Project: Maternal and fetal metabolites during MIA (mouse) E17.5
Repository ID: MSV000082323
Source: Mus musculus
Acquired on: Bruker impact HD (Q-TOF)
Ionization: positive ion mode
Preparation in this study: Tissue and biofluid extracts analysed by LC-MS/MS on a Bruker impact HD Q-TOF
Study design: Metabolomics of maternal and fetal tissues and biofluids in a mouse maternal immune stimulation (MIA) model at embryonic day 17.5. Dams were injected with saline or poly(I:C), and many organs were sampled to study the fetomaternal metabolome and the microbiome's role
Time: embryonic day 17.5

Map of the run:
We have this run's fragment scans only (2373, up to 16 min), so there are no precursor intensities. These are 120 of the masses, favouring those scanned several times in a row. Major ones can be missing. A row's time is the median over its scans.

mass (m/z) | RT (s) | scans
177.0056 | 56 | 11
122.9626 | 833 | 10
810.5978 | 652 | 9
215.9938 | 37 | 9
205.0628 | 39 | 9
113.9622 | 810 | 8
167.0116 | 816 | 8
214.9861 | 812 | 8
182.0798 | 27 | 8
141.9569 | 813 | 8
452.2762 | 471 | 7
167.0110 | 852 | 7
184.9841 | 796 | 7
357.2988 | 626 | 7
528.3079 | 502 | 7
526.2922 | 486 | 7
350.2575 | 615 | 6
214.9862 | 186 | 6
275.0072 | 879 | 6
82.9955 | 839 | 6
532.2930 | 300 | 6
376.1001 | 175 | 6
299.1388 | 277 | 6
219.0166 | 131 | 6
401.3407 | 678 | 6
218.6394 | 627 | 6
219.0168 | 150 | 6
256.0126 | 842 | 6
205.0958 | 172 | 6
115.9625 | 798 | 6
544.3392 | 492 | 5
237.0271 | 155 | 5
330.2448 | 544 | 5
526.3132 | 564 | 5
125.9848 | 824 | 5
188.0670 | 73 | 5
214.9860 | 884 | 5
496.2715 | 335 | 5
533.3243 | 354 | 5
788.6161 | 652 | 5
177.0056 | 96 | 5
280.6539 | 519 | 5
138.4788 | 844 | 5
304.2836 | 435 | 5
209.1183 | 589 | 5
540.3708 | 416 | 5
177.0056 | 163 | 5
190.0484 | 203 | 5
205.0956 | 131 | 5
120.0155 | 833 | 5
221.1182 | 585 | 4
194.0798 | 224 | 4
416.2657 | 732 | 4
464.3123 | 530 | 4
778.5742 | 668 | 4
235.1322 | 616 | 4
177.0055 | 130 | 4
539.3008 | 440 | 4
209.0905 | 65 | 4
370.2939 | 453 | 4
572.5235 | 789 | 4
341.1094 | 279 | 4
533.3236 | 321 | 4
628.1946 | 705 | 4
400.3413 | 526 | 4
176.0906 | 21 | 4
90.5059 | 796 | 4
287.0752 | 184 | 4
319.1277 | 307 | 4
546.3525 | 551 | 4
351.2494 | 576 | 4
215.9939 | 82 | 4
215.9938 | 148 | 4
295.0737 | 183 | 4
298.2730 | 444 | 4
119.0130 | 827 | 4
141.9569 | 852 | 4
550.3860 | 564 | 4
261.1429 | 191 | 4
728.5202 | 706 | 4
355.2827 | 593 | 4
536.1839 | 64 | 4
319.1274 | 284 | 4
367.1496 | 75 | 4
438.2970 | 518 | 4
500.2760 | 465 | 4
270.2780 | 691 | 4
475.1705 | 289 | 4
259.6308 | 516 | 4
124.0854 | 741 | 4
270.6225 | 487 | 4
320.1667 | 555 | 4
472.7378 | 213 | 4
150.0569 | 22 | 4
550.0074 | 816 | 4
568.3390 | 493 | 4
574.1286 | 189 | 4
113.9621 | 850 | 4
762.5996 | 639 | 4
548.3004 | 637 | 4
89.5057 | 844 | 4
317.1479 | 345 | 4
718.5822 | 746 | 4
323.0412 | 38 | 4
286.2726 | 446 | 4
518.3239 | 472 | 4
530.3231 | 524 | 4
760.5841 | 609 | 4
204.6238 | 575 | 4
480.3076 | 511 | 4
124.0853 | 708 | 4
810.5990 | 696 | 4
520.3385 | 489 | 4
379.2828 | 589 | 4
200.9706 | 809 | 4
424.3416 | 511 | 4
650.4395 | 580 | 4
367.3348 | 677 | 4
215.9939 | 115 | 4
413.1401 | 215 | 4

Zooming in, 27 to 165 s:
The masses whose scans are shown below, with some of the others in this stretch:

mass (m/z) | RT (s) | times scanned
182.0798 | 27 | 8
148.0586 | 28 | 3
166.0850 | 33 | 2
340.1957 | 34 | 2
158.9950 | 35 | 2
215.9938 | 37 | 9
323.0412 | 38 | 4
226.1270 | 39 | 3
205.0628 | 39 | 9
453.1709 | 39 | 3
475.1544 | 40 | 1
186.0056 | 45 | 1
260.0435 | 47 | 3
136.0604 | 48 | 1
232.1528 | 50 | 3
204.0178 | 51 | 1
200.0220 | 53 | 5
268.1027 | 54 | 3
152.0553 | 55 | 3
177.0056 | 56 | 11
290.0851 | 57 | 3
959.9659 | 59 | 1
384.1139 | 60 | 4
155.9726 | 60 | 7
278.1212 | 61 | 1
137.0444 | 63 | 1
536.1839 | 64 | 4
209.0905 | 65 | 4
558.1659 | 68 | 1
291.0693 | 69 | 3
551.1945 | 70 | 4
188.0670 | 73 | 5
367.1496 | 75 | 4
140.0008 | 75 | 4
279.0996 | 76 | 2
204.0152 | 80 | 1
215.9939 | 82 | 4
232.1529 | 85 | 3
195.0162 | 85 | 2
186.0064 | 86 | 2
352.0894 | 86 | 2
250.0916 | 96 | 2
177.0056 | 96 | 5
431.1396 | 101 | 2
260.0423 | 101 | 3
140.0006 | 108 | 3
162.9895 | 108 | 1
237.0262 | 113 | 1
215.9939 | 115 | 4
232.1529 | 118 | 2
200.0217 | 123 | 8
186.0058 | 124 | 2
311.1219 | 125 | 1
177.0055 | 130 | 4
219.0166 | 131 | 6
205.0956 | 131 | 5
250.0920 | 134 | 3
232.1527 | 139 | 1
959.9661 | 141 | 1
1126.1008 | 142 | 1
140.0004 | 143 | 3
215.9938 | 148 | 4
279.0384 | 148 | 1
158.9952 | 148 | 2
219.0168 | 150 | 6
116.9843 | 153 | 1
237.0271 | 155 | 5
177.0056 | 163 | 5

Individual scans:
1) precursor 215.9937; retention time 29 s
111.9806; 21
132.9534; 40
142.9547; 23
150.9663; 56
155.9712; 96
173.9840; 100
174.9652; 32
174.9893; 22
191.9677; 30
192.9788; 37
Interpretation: Reads as inorganic or metal-containing ion. Estimated probability 0.80.

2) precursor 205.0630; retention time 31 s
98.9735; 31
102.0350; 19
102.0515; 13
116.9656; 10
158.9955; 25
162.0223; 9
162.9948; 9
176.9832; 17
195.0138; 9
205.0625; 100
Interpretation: The ion is C7H13N2O3S+. This scan alone may not settle the call.

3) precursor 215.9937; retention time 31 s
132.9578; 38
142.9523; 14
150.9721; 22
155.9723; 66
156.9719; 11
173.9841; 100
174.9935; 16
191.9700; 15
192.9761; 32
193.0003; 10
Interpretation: Reads as inorganic or metal-containing ion. Estimated probability 0.80.

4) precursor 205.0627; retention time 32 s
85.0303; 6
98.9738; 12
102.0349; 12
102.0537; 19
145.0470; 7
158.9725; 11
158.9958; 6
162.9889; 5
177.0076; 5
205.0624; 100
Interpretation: The ion is C7H13N2O3S+. This scan alone may not settle the call.

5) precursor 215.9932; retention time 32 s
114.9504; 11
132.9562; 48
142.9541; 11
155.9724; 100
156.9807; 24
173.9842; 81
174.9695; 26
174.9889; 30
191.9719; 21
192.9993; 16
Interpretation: Reads as inorganic or metal-containing ion. This scan alone may not settle the call. Estimated probability 0.78.

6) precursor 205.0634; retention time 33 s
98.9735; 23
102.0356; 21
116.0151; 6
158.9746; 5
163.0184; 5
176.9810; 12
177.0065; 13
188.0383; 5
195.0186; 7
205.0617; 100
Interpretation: The ion is C7H13N2O3S+. This scan alone may not settle the call.

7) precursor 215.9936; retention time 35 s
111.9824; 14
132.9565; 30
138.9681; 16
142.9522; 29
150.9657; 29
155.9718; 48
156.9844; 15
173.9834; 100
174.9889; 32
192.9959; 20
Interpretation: Reads as inorganic or metal-containing ion. This scan alone may not settle the call. Estimated probability 0.78.

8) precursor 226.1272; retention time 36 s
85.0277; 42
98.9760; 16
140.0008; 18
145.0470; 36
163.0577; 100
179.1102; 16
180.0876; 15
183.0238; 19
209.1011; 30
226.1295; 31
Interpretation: Likely Eleutheroside C, CCOC1OC(CO)C(O)C(O)C1O or a close isomer (C8H16O6, [M+NH4]+). Estimated probability 0.70.
Annotated peaks: 209.1011 C8H17O6+ (loss of NH3); 163.0577 C6H11O5+; 85.0277 C4H5O2+

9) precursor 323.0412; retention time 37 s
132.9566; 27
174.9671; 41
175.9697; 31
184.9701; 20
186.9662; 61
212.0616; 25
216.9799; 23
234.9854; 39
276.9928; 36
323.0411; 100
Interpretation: No annotation.

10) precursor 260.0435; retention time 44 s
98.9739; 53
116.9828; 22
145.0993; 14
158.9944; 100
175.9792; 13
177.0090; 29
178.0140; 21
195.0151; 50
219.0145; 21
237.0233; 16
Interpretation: Probably not a sample metabolite as such: calcium adduct ion, CaC8H14NO6+. This scan alone may not settle the call. Estimated probability 0.93.

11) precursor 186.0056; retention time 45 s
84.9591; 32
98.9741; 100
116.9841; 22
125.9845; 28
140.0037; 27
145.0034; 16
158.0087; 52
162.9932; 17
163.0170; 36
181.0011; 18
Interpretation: Probably not a sample metabolite as such: calcium adduct ion, CaC6H7N2ONa+. Estimated probability 0.91.

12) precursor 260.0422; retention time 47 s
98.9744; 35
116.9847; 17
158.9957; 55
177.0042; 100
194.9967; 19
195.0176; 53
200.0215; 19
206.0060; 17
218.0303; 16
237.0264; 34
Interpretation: Probably not a sample metabolite as such: calcium adduct ion, CaC8H14NO6+. This scan alone may not settle the call. Estimated probability 0.93.

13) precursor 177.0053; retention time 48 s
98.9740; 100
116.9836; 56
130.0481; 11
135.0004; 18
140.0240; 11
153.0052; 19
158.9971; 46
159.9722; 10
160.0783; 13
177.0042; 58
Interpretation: Reads as inorganic or metal-containing ion. Estimated probability 0.80.

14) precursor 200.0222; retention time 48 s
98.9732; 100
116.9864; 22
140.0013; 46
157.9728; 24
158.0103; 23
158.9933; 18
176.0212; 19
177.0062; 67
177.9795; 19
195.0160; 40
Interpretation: Probably not a sample metabolite as such: calcium adduct ion, CaC6H10NO4+. Estimated probability 0.97.

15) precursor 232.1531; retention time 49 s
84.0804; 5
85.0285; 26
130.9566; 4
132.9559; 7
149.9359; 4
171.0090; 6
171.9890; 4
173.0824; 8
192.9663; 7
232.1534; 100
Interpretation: Tentative composition C11H22NO4+.

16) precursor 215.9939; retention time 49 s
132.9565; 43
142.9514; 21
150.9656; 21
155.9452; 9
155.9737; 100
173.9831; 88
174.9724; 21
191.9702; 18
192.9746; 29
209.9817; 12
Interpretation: Reads as inorganic or metal-containing ion. Estimated probability 0.80.

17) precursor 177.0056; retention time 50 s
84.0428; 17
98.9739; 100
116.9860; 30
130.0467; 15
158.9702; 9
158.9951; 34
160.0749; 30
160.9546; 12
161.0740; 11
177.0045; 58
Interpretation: Reads as inorganic or metal-containing ion. This scan alone may not settle the call. Estimated probability 0.78.

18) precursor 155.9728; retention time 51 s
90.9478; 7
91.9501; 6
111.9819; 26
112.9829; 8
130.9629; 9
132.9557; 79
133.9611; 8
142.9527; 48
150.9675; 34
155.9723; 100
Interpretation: Reads as inorganic or metal-containing ion. Estimated probability 0.80.

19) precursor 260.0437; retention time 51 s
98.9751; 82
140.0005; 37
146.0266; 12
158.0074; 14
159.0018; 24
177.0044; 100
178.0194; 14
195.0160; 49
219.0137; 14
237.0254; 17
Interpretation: Probably not a sample metabolite as such: calcium adduct ion, CaC8H14NO6+. This scan alone may not settle the call. Estimated probability 0.93.

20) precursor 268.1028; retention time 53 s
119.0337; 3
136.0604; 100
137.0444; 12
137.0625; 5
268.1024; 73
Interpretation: [M+H]+ of C10H13N5O4: Adenosine, Nc1ncnc2c1ncn2C1OC(CO)C(O)C1O. Estimated probability 0.92.
Structure candidates for C10H13N5O4 [M+H]+, most likely first: Adenosine, Nc1ncnc2c1ncn2C1OC(CO)C(O)C1O: 0.92; something else: 0.08
Annotated peaks: 268.1024 precursor; 137.0444 C5H5N4O+; 136.0604 C5H6N5+ protonated adenine

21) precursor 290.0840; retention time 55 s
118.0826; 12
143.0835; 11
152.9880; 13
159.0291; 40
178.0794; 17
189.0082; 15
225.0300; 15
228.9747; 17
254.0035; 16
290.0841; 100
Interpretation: Appears at about the same time as scan 20, and the two masses fit one molecule, C10H13N5O4, as [M+H]+ there and [M+Na]+ here. That would make the ion C10H13N5NaO4+.

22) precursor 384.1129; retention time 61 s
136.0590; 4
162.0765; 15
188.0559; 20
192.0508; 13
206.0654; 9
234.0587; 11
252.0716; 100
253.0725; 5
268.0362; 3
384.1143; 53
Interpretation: Level 2: S-N6-succinyladenosine | C14H17N5O8 | [M+H]+ | n1cn(C2OC(CO)C(O)C2O)c2ncnc(NC(CC(=O)O)C(=O)O)c12.
Annotated peaks: 384.1143 precursor; 252.0716 C9H10N5O4+; 192.0508 C7H6N5O2+; 188.0559 C8H6N5O+; 162.0765 C7H8N5+; 136.0590 C4H10NO4+

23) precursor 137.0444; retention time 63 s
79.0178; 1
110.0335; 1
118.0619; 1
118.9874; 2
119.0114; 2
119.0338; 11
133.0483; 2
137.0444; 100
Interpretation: Tentative composition C5H5N4O+. Possibly formed in the source. Estimated probability 0.77.
Annotated peaks: 137.0444 precursor; 119.0338 C5H3N4+ (loss of H2O); 110.0335 C4H4N3O+ (loss of HCN)

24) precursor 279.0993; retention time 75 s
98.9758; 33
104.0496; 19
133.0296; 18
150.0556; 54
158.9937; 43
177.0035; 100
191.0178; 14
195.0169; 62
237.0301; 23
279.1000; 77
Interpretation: The ion is C10H19N2O5S+. This scan alone may not settle the call.

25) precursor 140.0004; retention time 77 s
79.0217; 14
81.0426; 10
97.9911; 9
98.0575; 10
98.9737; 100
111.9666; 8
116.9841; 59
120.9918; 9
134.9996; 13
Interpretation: Reads as inorganic or metal-containing ion. Estimated probability 0.80.

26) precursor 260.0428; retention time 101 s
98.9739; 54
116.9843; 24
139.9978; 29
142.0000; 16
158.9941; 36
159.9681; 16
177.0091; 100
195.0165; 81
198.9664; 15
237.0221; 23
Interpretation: Probably not a sample metabolite as such: calcium adduct ion, CaC8H14NO6+. This scan alone may not settle the call. Estimated probability 0.93.

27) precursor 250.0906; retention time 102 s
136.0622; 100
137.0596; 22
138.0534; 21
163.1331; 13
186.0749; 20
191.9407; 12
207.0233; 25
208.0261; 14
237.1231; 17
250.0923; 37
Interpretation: Tentative composition C10H12N5O3+. This scan alone may not settle the call. Estimated probability 0.83.
Structure candidates for C10H11N5O3 [M+H]+, most likely first: Nc1ncnc2c1ncn2C1OC(CO)C=C1O: 0.07; Nc1ncnc2c1ncn2C1C=C(O)C(CO)O1 (in silico): 0.04; something else: 0.89
Annotated peaks: 250.0923 precursor; 186.0749 C9H8N5+ (loss of CH2O2 + H2O); 138.0534 C7H8NO2+; 136.0622 C7H8N2O+•

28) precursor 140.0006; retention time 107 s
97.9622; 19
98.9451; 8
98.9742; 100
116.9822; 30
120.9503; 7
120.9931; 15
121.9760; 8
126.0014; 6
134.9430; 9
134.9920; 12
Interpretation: Reads as inorganic or metal-containing ion. Estimated probability 0.80.

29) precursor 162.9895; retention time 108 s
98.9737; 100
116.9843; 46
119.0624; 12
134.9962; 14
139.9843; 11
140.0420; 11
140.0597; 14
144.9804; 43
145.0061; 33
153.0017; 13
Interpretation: Reads as inorganic or metal-containing ion. Estimated probability 0.80.

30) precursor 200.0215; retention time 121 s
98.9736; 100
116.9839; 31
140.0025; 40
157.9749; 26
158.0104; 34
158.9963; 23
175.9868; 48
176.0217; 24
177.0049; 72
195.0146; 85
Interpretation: Probably not a sample metabolite as such: calcium adduct ion, CaC6H10NO4+. Estimated probability 0.97.

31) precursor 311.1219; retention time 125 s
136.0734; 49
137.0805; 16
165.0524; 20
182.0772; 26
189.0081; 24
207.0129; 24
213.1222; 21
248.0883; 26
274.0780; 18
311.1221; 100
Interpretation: Likely Glutamyltyrosine, NC(CCC(=O)NC(Cc1ccc(O)cc1)C(=O)O)C(=O)O or a close isomer (C14H18N2O6, [M+H]+).

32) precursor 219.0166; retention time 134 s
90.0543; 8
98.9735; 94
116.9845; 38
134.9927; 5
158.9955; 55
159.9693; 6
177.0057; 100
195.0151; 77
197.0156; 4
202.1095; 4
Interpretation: Reads as metal adduct ion. Estimated probability 0.79.

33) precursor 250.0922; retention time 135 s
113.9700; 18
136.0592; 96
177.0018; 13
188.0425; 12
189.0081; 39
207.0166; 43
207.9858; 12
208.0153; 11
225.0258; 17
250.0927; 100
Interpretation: Tentative composition C10H12N5O3+.

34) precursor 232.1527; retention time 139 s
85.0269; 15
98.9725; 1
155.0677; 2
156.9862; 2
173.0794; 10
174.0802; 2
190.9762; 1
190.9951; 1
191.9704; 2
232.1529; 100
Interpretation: The ion is C11H22NO4+. Estimated probability 0.99.
Annotated peaks: 232.1529 precursor; 173.0794 C8H13O4+ (loss of C3H9N); 85.0269 C4H5O2+

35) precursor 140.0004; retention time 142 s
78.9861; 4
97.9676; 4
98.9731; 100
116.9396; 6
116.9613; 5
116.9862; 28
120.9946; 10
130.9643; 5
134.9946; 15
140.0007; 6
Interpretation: Reads as inorganic or metal-containing ion. Estimated probability 0.80.

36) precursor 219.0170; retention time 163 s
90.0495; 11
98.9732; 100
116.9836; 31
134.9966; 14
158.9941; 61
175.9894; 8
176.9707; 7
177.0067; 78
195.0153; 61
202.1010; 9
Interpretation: Reads as metal adduct ion. Estimated probability 0.79.

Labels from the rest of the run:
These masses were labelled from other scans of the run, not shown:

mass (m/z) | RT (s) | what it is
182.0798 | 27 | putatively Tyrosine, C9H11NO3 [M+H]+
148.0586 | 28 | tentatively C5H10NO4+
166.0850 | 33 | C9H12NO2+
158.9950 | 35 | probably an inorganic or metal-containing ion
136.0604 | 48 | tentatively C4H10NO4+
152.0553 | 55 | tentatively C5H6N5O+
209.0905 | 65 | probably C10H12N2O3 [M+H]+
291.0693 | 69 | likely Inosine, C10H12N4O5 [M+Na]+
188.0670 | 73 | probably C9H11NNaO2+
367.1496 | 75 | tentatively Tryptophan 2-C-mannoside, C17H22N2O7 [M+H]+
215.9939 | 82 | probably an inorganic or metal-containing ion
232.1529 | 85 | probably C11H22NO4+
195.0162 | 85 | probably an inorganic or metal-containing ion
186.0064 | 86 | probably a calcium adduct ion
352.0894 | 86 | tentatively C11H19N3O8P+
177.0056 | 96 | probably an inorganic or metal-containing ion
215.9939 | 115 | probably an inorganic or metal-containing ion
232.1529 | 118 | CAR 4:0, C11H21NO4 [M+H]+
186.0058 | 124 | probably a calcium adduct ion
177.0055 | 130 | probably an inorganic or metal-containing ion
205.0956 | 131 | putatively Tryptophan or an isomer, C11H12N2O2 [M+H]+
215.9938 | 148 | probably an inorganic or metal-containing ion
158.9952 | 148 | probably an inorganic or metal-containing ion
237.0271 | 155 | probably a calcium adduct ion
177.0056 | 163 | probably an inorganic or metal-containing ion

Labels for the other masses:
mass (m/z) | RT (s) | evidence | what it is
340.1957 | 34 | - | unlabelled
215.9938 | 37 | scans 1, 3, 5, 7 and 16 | probably an inorganic or metal-containing ion
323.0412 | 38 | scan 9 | unlabelled
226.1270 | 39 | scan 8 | likely Eleutheroside C or an isomer, C8H16O6 [M+NH4]+
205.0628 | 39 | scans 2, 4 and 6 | probably C7H13N2O3S+
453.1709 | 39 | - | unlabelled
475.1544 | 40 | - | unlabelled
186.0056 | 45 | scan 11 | probably a calcium adduct ion
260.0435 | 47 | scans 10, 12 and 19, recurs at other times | probably a calcium adduct ion (perhaps background, or a peak's tail)
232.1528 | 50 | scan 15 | tentatively C11H22NO4+
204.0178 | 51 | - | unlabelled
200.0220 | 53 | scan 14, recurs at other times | probably a calcium adduct ion (perhaps background, or a peak's tail)
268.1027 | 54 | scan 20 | Adenosine, C10H13N5O4 [M+H]+
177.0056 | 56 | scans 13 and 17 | probably an inorganic or metal-containing ion
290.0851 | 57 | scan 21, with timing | probably [M+Na]+ of the molecule that gives 268.1027 (Adenosine)
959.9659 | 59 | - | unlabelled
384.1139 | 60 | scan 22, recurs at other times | putatively S-N6-succinyladenosine, C14H17N5O8 [M+H]+ (perhaps background, or a peak's tail)
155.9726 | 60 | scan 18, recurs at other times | probably an inorganic or metal-containing ion (perhaps background, or a peak's tail)
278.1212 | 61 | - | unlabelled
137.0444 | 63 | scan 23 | tentatively C5H5N4O+
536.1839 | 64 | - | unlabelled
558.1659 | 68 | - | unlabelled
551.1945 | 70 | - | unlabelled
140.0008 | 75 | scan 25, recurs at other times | probably an inorganic or metal-containing ion (perhaps background, or a peak's tail)
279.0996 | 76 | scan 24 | probably C10H19N2O5S+
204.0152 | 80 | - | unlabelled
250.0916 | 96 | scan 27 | tentatively C10H12N5O3+
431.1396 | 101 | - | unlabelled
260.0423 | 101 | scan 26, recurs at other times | probably a calcium adduct ion (perhaps background, or a peak's tail)
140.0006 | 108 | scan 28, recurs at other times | probably an inorganic or metal-containing ion (perhaps background, or a peak's tail)
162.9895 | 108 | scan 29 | probably an inorganic or metal-containing ion
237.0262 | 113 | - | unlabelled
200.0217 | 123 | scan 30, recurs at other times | probably a calcium adduct ion (perhaps background, or a peak's tail)
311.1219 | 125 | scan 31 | likely Glutamyltyrosine or an isomer, C14H18N2O6 [M+H]+
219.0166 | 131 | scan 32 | probably a metal adduct ion
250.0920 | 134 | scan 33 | tentatively C10H12N5O3+
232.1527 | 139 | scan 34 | C11H22NO4+
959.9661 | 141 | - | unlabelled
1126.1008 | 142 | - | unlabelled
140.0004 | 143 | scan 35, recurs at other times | probably an inorganic or metal-containing ion (perhaps background, or a peak's tail)
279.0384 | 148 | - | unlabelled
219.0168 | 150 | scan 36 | probably a metal adduct ion
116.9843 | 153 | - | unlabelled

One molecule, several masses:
- At 54 s, 2 masses probably come from one molecule, Adenosine (C10H13N5O4): 268.1027 [M+H]+ and 290.0851 [M+Na]+.